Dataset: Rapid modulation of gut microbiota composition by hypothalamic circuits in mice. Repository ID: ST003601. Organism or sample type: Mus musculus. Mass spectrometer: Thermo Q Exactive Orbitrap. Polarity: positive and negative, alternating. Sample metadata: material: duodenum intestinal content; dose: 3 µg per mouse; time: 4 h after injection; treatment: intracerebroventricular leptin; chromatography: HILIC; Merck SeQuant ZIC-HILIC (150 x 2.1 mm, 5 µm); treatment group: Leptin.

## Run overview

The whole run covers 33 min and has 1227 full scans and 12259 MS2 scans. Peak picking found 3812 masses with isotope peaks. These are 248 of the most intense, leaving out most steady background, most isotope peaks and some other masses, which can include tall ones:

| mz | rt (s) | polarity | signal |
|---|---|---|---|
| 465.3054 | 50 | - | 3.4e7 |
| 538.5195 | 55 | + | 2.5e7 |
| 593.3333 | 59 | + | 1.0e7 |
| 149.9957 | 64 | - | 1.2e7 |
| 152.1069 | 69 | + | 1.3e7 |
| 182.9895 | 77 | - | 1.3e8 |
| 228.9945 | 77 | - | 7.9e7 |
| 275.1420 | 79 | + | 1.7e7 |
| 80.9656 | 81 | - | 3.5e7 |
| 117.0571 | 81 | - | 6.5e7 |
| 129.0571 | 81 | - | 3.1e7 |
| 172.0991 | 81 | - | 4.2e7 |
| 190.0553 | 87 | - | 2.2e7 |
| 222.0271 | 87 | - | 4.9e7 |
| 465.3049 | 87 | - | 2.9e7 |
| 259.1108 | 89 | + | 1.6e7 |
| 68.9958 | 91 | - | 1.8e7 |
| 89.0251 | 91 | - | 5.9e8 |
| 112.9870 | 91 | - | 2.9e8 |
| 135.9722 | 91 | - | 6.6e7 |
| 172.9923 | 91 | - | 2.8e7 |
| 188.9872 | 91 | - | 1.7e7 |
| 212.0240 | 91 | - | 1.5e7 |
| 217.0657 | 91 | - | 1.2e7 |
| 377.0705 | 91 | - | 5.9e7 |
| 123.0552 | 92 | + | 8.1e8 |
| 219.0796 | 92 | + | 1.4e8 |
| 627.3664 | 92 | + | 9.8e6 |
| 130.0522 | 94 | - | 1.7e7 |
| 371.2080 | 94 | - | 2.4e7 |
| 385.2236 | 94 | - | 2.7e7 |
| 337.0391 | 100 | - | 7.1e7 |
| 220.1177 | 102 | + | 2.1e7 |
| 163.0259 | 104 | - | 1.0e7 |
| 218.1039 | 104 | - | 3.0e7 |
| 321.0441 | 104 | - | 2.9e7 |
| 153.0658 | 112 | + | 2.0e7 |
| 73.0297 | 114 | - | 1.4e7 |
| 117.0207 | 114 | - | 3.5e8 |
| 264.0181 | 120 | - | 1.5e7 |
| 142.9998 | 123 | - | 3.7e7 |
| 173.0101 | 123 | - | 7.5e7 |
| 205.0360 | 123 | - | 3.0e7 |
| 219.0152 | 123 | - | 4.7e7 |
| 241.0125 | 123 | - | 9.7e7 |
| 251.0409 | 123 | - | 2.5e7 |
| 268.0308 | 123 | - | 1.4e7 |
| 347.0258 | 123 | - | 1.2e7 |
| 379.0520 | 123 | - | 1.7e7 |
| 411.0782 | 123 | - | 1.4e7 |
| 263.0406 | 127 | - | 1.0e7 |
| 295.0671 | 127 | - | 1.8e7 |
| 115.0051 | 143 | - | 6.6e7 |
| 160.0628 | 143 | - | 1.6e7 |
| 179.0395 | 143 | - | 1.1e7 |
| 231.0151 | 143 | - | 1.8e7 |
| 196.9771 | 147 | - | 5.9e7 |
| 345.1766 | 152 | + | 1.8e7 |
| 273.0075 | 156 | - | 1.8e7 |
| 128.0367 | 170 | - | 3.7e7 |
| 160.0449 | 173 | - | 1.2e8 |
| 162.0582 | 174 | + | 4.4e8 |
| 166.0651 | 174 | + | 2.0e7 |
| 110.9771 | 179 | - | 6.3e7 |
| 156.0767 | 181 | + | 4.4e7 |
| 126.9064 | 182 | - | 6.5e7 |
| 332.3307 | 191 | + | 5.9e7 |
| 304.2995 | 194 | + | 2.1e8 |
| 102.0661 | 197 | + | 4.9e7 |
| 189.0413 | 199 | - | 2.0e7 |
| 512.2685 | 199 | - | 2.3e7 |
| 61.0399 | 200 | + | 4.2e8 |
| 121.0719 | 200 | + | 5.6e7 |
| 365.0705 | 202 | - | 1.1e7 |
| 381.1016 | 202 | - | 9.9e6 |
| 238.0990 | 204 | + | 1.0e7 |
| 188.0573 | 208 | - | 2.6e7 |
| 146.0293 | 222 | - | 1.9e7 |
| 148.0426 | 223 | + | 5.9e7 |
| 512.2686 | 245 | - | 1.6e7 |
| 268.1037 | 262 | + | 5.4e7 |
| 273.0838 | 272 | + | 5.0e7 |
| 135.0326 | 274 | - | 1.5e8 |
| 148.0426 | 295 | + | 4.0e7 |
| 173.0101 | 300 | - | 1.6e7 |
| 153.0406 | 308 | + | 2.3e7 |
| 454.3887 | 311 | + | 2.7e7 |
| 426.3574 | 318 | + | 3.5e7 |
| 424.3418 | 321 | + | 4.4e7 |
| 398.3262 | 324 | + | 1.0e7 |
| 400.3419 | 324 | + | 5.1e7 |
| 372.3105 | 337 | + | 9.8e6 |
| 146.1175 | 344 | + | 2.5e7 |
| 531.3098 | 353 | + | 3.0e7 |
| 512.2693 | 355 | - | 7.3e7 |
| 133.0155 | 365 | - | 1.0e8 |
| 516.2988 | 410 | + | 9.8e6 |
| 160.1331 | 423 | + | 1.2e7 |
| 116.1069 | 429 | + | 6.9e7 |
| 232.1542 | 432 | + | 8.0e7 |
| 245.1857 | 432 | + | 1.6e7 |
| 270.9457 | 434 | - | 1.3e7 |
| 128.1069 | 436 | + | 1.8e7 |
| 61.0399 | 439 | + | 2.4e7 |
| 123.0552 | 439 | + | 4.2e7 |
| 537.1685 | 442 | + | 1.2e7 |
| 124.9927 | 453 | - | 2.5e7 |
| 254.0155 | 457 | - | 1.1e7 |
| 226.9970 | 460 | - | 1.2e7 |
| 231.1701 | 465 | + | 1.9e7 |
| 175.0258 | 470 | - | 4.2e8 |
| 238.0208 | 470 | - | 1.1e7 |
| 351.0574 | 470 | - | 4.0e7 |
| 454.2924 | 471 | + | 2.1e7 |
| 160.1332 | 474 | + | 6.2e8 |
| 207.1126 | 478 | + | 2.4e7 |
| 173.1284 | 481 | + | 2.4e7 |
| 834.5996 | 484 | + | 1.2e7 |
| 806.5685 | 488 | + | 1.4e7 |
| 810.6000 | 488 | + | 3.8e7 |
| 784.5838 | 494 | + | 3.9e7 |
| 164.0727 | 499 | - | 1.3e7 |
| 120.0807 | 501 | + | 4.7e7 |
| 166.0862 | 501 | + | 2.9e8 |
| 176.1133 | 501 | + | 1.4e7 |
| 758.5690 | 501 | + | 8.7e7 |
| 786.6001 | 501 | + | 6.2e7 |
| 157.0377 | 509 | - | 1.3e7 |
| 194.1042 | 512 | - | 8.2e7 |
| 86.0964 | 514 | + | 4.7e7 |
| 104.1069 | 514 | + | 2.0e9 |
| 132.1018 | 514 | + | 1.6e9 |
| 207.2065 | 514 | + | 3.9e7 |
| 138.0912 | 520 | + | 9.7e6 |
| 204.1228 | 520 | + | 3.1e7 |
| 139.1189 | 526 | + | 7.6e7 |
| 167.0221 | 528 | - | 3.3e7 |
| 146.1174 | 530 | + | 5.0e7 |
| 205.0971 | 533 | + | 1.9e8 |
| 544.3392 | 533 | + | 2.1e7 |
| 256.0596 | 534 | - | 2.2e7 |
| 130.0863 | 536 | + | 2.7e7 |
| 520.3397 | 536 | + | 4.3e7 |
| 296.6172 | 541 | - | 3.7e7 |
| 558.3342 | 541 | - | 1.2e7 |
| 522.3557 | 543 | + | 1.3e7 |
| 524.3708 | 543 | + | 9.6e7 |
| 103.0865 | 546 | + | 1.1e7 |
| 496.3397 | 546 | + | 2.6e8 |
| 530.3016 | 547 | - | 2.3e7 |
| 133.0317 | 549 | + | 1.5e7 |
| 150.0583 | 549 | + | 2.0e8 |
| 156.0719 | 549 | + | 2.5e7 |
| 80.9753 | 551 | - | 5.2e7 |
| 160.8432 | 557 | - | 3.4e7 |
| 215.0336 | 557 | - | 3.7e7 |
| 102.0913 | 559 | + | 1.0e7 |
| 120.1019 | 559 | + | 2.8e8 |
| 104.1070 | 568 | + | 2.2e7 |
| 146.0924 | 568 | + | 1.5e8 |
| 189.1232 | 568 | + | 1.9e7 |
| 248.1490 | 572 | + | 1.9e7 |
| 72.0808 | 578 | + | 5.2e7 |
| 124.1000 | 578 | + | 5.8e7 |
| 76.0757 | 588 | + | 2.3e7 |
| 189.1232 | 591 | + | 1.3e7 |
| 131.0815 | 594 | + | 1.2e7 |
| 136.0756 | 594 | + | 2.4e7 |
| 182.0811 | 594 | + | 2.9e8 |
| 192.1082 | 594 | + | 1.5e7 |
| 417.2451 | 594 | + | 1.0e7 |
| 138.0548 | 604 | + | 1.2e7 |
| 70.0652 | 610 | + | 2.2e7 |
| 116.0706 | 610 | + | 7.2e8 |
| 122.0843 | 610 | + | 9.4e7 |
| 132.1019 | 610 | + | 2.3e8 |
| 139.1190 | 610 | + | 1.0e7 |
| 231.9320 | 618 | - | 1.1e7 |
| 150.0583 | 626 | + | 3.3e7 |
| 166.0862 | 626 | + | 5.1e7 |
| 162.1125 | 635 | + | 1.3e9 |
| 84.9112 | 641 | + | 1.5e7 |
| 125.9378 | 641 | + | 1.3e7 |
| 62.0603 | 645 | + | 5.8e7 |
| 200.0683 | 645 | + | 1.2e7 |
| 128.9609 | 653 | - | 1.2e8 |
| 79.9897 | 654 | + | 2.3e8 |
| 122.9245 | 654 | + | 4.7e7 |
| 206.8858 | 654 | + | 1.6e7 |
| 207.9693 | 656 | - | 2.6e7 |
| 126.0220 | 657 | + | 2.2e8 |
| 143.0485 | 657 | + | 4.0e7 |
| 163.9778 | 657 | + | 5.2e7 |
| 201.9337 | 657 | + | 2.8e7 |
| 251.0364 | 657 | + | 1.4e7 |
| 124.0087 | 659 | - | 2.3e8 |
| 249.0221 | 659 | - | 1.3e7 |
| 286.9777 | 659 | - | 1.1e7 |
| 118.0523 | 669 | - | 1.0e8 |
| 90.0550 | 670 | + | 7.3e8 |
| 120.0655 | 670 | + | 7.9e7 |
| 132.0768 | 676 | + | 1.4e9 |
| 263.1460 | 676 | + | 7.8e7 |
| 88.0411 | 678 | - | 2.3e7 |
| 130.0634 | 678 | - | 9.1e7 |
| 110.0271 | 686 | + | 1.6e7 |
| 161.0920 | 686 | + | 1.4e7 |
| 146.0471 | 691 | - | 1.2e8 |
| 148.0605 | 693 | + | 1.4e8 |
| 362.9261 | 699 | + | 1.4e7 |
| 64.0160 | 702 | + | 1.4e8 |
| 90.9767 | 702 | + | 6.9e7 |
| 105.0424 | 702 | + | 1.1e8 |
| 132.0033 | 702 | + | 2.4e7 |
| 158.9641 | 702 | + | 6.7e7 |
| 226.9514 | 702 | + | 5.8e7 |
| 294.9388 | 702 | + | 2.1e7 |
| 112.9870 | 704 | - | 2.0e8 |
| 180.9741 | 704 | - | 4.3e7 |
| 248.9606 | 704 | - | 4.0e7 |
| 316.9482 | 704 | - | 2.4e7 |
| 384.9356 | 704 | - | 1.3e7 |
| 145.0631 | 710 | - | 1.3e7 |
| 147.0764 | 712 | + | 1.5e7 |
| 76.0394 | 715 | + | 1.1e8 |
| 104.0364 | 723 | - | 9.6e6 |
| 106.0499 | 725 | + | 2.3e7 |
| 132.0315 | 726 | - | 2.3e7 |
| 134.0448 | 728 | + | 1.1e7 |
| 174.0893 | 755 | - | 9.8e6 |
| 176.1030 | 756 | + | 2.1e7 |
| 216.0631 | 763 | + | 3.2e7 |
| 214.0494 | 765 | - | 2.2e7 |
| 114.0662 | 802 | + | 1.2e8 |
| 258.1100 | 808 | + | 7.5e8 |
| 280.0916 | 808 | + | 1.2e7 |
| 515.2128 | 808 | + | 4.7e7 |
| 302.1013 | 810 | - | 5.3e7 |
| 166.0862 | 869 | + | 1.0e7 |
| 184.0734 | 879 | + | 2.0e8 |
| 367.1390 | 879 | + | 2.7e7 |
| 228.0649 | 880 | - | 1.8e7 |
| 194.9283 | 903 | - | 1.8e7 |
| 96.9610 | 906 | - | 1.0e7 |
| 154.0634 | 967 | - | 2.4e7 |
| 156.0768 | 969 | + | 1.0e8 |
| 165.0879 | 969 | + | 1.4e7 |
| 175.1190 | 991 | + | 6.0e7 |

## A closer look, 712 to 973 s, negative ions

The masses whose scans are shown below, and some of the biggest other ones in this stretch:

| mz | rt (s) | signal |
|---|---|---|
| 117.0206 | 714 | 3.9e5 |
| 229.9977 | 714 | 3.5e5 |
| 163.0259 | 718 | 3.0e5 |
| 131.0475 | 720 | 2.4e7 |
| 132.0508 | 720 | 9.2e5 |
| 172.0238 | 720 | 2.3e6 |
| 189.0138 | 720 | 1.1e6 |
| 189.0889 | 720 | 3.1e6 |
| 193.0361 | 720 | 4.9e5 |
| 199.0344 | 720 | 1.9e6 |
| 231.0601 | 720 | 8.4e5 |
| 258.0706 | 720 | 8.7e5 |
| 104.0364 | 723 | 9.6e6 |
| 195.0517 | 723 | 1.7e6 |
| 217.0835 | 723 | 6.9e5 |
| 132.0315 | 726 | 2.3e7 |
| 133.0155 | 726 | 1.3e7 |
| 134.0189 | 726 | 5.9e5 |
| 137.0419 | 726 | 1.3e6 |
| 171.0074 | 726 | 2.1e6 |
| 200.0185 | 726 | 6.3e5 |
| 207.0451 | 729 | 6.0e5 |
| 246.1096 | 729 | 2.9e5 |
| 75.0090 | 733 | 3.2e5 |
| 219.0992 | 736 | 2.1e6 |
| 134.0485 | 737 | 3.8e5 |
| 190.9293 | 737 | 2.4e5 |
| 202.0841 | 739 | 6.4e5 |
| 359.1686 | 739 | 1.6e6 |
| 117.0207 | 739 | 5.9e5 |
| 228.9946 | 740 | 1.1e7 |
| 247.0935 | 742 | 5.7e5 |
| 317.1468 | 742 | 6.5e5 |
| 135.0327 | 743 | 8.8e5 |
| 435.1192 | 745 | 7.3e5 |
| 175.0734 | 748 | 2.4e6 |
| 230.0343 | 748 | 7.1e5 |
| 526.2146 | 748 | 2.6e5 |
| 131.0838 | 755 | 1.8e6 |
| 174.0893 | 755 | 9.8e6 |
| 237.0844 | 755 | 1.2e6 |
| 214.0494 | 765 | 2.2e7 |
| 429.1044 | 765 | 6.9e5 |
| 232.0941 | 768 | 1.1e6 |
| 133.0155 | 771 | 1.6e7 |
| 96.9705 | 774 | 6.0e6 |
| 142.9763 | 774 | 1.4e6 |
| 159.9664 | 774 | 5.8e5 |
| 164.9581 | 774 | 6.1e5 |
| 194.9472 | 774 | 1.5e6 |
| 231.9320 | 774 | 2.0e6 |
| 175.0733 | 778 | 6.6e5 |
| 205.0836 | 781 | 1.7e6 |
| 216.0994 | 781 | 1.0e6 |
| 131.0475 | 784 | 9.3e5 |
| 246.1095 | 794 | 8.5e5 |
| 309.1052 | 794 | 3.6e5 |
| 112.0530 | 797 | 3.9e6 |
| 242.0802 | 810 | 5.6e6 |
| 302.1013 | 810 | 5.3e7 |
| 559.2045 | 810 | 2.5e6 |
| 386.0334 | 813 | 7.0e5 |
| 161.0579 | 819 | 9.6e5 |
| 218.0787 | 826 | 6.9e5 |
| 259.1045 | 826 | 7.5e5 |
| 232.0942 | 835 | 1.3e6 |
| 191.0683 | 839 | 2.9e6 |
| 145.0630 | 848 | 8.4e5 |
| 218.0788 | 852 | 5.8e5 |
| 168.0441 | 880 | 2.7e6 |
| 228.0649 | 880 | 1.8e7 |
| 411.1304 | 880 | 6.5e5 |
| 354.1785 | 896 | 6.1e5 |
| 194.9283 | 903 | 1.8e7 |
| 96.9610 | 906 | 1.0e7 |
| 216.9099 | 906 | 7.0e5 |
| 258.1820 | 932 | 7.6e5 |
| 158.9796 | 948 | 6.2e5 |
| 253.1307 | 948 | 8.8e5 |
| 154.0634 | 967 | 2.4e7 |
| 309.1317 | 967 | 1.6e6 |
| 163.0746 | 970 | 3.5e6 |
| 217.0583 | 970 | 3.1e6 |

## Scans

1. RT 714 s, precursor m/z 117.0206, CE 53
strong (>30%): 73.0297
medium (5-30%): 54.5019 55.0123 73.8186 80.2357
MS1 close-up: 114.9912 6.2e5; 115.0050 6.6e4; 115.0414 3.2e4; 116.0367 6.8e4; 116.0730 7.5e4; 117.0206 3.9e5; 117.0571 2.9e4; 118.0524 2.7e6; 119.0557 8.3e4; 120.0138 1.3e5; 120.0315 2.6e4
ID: Ion formula probably C5HN4-. This ion alone may not settle the call.

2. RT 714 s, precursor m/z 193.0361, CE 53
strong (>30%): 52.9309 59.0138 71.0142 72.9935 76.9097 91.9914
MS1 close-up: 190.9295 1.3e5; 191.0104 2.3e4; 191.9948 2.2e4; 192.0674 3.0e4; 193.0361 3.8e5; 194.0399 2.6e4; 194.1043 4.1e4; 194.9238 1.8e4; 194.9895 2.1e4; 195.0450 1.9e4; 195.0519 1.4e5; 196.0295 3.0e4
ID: Ion C6H9O7-, likely [M-H]- of C6H10O7; structure open.
Peak formulas, by exact mass:
- 59.0138 C2H3O2-
- 71.0142 C3H3O2-
- 72.9935 C2HO3-
Structure candidates for C6H10O7 [M-H]-, most likely first:
- 2,3,4,5-tetrahydroxy-6-oxohexanoic acid, O=CC(O)C(O)C(O)C(O)C(=O)O, p=0.14
- Glucuronic acid, O=C(O)C1OC(O)C(O)C(O)C1O, p=0.12
- 5-Keto-D-gluconate, O=C(O)C(O)C(O)C(O)C(=O)CO, p=0.06
- 3-dehydro-gulonate, O=C(O)C(O)C(=O)C(O)C(O)CO, p=0.05
- 8-(hydroxymethyl)-1,2,7-trioxaspiro[2.5]octane-4,5,6-triol, OCC1OC(O)C(O)C(O)C12OO2, p=0.05
- other, p=0.58

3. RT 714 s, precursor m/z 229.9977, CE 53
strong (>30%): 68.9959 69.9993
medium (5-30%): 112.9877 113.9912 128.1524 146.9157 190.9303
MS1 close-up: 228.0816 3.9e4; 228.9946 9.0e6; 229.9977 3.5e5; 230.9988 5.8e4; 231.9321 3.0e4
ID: Ion formula probably C4H3F6O4-. The selected precursor is its M+1 isotope peak.

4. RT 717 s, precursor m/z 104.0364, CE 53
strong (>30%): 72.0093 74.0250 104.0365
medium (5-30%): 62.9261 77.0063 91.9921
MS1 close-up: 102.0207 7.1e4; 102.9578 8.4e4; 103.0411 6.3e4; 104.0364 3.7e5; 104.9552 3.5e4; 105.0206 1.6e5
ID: Precursor loses CH2O to 74.0250, CH4O to 72.0093. Fragments with one fitting formula: 74.0250 C2H4NO2-, 72.0093 C2H2NO2-. No confident formula. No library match.

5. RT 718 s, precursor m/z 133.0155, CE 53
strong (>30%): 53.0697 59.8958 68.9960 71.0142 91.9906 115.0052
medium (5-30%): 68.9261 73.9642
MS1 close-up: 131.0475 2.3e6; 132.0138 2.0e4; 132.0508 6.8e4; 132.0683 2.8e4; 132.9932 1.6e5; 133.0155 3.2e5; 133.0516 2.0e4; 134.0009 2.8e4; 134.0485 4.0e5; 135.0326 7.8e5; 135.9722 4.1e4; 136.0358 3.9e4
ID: Ion formula probably C5HN4O-. This scan alone may not settle the call. Some main peaks are unassigned, so the spectrum may be mixed.

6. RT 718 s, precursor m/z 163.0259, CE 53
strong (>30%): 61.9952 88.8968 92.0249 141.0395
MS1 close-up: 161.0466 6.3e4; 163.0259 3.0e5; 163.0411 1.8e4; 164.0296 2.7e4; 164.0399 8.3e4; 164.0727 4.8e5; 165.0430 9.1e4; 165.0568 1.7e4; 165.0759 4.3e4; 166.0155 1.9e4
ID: Ion formula probably C6H3N4O2-. Some main peaks are unassigned, so the spectrum may be mixed.

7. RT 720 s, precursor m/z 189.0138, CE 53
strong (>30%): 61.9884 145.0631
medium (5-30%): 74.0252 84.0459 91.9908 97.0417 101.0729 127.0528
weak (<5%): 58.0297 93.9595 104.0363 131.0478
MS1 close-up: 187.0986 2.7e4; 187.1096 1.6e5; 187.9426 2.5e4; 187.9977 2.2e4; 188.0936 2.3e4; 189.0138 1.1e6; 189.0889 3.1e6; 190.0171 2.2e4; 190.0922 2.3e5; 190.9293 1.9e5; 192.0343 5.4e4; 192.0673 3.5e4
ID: Fragments with one fitting formula: 74.0252 C2H4NO2-. No confident formula. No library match. The spectrum may be mixed.

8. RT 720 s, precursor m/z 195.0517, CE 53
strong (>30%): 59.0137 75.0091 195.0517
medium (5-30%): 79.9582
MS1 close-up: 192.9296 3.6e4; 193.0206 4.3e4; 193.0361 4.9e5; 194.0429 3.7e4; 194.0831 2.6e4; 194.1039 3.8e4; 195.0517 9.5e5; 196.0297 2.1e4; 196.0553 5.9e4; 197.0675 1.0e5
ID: Ion formula probably C6H11O7-. This scan alone may not settle the call.
Peak formulas, by exact mass:
- 59.0137 C2H3O2-
- 75.0091 C2H3O3-
- 195.0517 C6H11O7- (precursor)

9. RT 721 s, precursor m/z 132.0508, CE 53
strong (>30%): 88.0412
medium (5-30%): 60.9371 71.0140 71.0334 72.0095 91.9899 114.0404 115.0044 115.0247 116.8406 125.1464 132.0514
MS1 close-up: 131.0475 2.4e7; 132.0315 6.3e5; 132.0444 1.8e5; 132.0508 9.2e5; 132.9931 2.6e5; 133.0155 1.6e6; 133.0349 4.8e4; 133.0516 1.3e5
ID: Precursor loses NH3 to 115.0247, H2O to 114.0404. No confident formula. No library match.

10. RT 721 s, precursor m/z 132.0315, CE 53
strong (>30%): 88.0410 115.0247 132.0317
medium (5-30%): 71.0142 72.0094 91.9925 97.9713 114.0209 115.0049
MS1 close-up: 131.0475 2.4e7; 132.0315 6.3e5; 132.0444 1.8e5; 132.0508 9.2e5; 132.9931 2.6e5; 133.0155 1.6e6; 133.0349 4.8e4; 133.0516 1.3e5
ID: Precursor loses CO2 to 88.0410. Fragments with one fitting formula: 72.0094 C2H2NO2-, 71.0142 C3H3O2-. No confident formula. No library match. The spectrum may be mixed.

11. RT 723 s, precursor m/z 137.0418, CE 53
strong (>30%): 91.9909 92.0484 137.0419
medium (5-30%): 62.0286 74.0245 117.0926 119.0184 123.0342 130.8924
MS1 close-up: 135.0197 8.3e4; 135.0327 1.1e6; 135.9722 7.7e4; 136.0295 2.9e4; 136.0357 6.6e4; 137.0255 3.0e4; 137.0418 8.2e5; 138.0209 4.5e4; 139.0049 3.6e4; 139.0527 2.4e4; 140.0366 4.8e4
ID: No confident formula. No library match.

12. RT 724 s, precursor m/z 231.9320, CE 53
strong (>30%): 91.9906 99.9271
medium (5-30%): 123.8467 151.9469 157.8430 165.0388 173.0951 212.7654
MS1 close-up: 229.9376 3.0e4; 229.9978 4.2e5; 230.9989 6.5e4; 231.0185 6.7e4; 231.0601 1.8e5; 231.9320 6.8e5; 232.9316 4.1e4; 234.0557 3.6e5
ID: Reads as inorganic or metal-containing ion.

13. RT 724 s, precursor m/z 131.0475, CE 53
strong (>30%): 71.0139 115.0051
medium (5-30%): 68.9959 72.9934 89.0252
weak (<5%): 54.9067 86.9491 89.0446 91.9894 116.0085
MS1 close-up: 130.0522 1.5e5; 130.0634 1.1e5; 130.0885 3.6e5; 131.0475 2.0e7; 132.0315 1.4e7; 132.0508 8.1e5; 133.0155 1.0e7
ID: Fragments with one fitting formula: 72.9934 C2HO3-, 71.0139 C3H3O2-. No confident formula. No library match.

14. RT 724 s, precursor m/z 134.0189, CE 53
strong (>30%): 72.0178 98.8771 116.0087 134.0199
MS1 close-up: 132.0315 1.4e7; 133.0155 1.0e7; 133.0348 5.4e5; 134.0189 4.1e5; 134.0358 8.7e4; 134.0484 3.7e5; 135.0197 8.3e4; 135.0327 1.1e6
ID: Ion formula probably C5HN4O-. The selected precursor is its M+1 isotope peak. The spectrum may be mixed.

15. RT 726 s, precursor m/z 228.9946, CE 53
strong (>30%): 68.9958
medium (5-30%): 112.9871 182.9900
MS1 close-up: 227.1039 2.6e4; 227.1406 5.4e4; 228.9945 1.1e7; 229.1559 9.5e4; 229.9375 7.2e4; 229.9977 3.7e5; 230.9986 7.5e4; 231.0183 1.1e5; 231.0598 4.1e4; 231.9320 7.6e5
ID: Ion formula probably C4H3F6O4-.
Peak formulas, by exact mass:
- 68.9958 CF3-

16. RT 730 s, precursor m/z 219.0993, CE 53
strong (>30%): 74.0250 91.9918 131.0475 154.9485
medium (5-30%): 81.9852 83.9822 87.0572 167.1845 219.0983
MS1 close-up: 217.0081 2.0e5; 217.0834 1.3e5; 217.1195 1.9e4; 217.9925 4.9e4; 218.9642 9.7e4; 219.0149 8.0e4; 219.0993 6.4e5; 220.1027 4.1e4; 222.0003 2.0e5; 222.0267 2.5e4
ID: Tentatively threonyl-threonine, CC(O)C(N)C(=O)NC(C(=O)O)C(C)O or a related isomer (C8H16N2O5, [M-H]-).

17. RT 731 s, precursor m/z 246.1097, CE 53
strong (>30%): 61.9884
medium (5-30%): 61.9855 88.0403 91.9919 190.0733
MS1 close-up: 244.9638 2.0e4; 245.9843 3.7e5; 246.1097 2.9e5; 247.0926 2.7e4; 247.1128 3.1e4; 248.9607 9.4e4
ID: Ranked ion formulas (unconfirmed): C9H16N3O5-, score 0.62. If C9H16N3O5-: peaks explained: 190.0733 C7H12NO5-, 88.0403 C3H6NO2-. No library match. The spectrum may be mixed.

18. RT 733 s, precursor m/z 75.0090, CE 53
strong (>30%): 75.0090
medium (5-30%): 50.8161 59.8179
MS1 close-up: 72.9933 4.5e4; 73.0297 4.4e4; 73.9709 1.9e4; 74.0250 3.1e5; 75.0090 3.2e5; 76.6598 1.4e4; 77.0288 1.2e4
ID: The ion is C2H3O3-. Possibly formed in the source.

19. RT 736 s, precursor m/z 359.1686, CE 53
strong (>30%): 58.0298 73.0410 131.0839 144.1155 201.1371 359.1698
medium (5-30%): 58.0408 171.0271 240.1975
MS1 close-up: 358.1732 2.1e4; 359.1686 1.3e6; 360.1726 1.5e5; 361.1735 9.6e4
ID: Ion formula probably C13H23N6O6-.
Peak formulas, by exact mass:
- 58.0298 C2H4NO-
- 73.0410 C2H5N2O-
- 359.1698 C13H23N6O6- (precursor)

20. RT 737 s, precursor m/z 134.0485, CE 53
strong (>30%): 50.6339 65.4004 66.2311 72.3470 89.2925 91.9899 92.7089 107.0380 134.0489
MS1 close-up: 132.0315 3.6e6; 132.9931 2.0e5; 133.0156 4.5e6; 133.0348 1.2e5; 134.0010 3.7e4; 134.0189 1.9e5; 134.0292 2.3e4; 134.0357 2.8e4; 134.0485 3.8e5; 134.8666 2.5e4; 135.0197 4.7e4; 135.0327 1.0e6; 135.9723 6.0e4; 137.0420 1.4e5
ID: Ion formula probably C3H9N3OP-. Possibly formed in the source. Some main peaks are unassigned, so the spectrum may be mixed.

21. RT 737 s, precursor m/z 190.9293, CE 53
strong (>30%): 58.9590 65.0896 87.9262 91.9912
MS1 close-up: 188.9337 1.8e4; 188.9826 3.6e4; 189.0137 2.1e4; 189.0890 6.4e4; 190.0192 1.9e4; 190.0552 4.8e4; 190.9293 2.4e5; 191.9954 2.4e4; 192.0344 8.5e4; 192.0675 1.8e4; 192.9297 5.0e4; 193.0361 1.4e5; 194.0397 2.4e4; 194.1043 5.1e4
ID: Reads as inorganic or metal-containing ion. This scan alone may not settle the call.

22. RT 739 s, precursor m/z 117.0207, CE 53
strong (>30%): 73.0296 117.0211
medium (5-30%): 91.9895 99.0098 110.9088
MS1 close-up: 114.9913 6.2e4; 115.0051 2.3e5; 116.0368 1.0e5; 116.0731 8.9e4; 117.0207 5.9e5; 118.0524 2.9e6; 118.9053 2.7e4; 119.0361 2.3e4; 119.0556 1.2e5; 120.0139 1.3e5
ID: The ion is C5HN4-. This ion alone may not settle the call.

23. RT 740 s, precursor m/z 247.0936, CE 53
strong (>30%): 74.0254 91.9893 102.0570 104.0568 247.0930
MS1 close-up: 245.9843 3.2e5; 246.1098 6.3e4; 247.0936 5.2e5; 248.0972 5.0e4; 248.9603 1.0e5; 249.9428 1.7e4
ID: Ion formula probably C9H15N2O6-. This scan alone may not settle the call.
Peak formulas, by exact mass:
- 74.0254 C2H4NO2-
- 102.0570 C4H8NO2-
- 247.0930 C9H15N2O6- (precursor)

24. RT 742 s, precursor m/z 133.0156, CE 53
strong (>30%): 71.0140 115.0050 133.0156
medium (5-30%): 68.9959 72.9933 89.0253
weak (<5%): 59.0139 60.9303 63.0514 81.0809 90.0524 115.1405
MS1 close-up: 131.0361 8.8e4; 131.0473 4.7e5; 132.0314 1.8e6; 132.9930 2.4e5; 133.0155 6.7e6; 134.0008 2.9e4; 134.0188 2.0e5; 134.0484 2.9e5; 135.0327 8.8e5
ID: Ion formula probably C5HN4O-. This scan alone may not settle the call.

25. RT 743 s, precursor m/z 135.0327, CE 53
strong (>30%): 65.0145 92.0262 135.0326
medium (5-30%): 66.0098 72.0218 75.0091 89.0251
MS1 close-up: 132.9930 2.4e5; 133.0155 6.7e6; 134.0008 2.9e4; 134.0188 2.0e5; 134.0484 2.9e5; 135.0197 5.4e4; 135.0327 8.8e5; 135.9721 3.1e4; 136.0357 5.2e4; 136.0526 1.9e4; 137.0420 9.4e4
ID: Precursor loses HNCO to 92.0262. No confident formula. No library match.

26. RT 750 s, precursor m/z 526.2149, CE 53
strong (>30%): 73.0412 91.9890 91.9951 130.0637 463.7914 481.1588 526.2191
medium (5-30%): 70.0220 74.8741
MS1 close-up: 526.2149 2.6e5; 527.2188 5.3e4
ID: Precursor loses C2H7N to 481.1588. Fragments with one fitting formula: 73.0412 C2H5N2O-. No confident formula. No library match.

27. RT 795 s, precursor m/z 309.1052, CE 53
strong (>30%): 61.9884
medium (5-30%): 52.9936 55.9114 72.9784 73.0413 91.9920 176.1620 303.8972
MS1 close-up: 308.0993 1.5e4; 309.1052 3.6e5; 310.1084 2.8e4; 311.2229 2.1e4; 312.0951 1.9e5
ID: Ranked ion formulas (unconfirmed): C9H17N4O8-, score 0.19. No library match.

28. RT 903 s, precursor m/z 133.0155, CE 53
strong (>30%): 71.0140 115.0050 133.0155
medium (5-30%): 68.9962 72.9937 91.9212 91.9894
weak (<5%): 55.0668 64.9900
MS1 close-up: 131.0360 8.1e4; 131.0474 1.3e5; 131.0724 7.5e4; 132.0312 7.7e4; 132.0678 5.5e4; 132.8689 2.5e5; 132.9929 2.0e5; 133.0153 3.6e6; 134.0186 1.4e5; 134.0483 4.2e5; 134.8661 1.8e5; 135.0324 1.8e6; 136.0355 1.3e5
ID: Ion formula probably C5HN4O-. This scan alone may not settle the call.

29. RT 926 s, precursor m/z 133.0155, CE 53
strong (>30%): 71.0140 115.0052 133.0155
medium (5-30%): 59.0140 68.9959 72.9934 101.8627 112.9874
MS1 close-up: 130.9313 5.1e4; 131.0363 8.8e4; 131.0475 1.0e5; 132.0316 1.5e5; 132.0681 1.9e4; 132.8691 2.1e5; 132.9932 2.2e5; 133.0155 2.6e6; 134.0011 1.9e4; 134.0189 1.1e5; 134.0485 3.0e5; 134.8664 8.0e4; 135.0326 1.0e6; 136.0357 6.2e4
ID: Ion formula probably C5HN4O-. This scan alone may not settle the call.

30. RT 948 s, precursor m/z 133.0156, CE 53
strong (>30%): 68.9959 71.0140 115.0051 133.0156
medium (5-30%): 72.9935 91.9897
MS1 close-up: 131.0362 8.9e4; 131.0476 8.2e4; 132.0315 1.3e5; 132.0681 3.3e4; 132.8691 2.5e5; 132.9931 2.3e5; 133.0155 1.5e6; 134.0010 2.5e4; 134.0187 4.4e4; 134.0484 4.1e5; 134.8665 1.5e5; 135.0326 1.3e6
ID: Ion formula probably C5HN4O-. This scan alone may not settle the call.

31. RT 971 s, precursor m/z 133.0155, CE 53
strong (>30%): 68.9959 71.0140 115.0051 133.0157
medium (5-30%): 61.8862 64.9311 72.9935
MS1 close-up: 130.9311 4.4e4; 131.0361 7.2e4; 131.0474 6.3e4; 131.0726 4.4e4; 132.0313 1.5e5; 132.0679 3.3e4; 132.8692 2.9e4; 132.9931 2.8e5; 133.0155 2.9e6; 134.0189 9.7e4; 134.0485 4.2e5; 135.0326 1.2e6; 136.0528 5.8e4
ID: Ion formula probably C5HN4O-. This scan alone may not settle the call.

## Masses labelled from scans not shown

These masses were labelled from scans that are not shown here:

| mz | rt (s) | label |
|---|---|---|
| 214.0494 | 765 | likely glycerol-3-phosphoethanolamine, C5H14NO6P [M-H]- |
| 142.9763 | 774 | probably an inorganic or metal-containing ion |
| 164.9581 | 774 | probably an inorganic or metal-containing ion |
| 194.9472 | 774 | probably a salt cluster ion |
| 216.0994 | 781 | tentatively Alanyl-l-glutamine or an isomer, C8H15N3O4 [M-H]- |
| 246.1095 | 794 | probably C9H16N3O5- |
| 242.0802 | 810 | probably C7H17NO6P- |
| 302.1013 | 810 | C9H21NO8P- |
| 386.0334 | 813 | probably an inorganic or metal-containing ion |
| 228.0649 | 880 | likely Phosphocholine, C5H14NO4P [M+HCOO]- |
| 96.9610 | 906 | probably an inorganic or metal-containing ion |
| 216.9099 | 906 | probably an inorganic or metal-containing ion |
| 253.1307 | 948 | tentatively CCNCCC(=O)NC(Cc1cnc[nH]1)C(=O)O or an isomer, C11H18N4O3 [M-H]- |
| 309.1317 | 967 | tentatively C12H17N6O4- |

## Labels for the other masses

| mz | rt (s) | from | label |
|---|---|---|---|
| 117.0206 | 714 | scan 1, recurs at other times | tentatively C5HN4- (perhaps background, or a peak's tail) |
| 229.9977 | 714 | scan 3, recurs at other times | perhaps an isotope peak of C4H3F6O4- (perhaps background, or a peak's tail) |
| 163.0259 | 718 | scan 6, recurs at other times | tentatively C6H3N4O2- (the spectrum may be mixed) (perhaps background, or a peak's tail) |
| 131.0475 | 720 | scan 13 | unknown |
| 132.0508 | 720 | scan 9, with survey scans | probably an isotope peak of 131.0475 |
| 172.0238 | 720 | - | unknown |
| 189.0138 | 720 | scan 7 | unknown |
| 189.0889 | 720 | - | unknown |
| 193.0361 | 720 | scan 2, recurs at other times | probably C6H10O7 [M-H]- (perhaps background, or a peak's tail) |
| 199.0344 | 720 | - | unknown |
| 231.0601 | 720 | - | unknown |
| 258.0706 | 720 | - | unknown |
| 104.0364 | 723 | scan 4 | unknown |
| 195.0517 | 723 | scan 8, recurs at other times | tentatively C6H11O7- (perhaps background, or a peak's tail) |
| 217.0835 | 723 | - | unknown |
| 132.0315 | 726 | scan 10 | unknown |
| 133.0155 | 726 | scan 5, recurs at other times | tentatively C5HN4O- (the spectrum may be mixed) (perhaps background, or a peak's tail) |
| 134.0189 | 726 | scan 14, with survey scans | probably an isotope peak of 133.0155 |
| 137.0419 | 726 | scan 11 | unknown |
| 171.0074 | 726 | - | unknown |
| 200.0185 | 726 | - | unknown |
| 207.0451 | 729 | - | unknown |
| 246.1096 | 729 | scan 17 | unknown |
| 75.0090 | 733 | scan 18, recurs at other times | probably C2H3O3- (perhaps background, or a peak's tail) |
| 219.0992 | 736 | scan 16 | tentatively threonyl-threonine or an isomer, C8H16N2O5 [M-H]- |
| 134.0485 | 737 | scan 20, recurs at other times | tentatively C3H9N3OP- (the spectrum may be mixed) (perhaps background, or a peak's tail) |
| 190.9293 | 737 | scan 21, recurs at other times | probably an inorganic or metal-containing ion (perhaps background, or a peak's tail) |
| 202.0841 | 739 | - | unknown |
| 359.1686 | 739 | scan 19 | tentatively C13H23N6O6- |
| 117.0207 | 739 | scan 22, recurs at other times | probably C5HN4- (perhaps background, or a peak's tail) |
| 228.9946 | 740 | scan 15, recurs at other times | tentatively C4H3F6O4- (perhaps background, or a peak's tail) |
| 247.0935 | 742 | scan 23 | tentatively C9H15N2O6- |
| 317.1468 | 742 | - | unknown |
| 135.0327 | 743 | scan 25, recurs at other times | unknown (perhaps background, or a peak's tail) |
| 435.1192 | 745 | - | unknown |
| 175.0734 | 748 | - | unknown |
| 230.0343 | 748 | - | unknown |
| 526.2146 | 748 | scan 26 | unknown |
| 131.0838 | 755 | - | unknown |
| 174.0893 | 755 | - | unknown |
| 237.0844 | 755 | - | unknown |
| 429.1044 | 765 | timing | probably [2M-H]- of the molecule that gives 214.0494 (likely glycerol-3-phosphoethanolamine) |
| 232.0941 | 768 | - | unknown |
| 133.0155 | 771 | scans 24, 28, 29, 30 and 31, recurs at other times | tentatively C5HN4O- (perhaps background, or a peak's tail) |
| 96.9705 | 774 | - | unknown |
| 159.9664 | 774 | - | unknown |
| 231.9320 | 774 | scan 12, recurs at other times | probably an inorganic or metal-containing ion (perhaps background, or a peak's tail) |
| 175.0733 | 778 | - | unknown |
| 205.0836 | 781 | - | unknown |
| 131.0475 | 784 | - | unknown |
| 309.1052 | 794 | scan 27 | unknown |
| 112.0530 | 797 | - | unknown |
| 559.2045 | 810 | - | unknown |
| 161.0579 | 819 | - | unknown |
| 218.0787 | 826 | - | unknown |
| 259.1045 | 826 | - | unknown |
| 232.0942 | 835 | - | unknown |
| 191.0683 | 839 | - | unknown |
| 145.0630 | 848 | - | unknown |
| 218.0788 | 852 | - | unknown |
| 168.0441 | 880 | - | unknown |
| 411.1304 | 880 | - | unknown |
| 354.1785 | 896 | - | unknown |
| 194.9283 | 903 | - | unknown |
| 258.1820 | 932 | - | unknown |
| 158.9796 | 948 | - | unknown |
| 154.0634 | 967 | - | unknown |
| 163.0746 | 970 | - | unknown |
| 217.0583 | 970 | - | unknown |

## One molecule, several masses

- At 765 s, 2 masses probably come from one molecule, likely glycerol-3-phosphoethanolamine (C5H14NO6P): 214.0494 [M-H]- and 429.1044 [2M-H]-.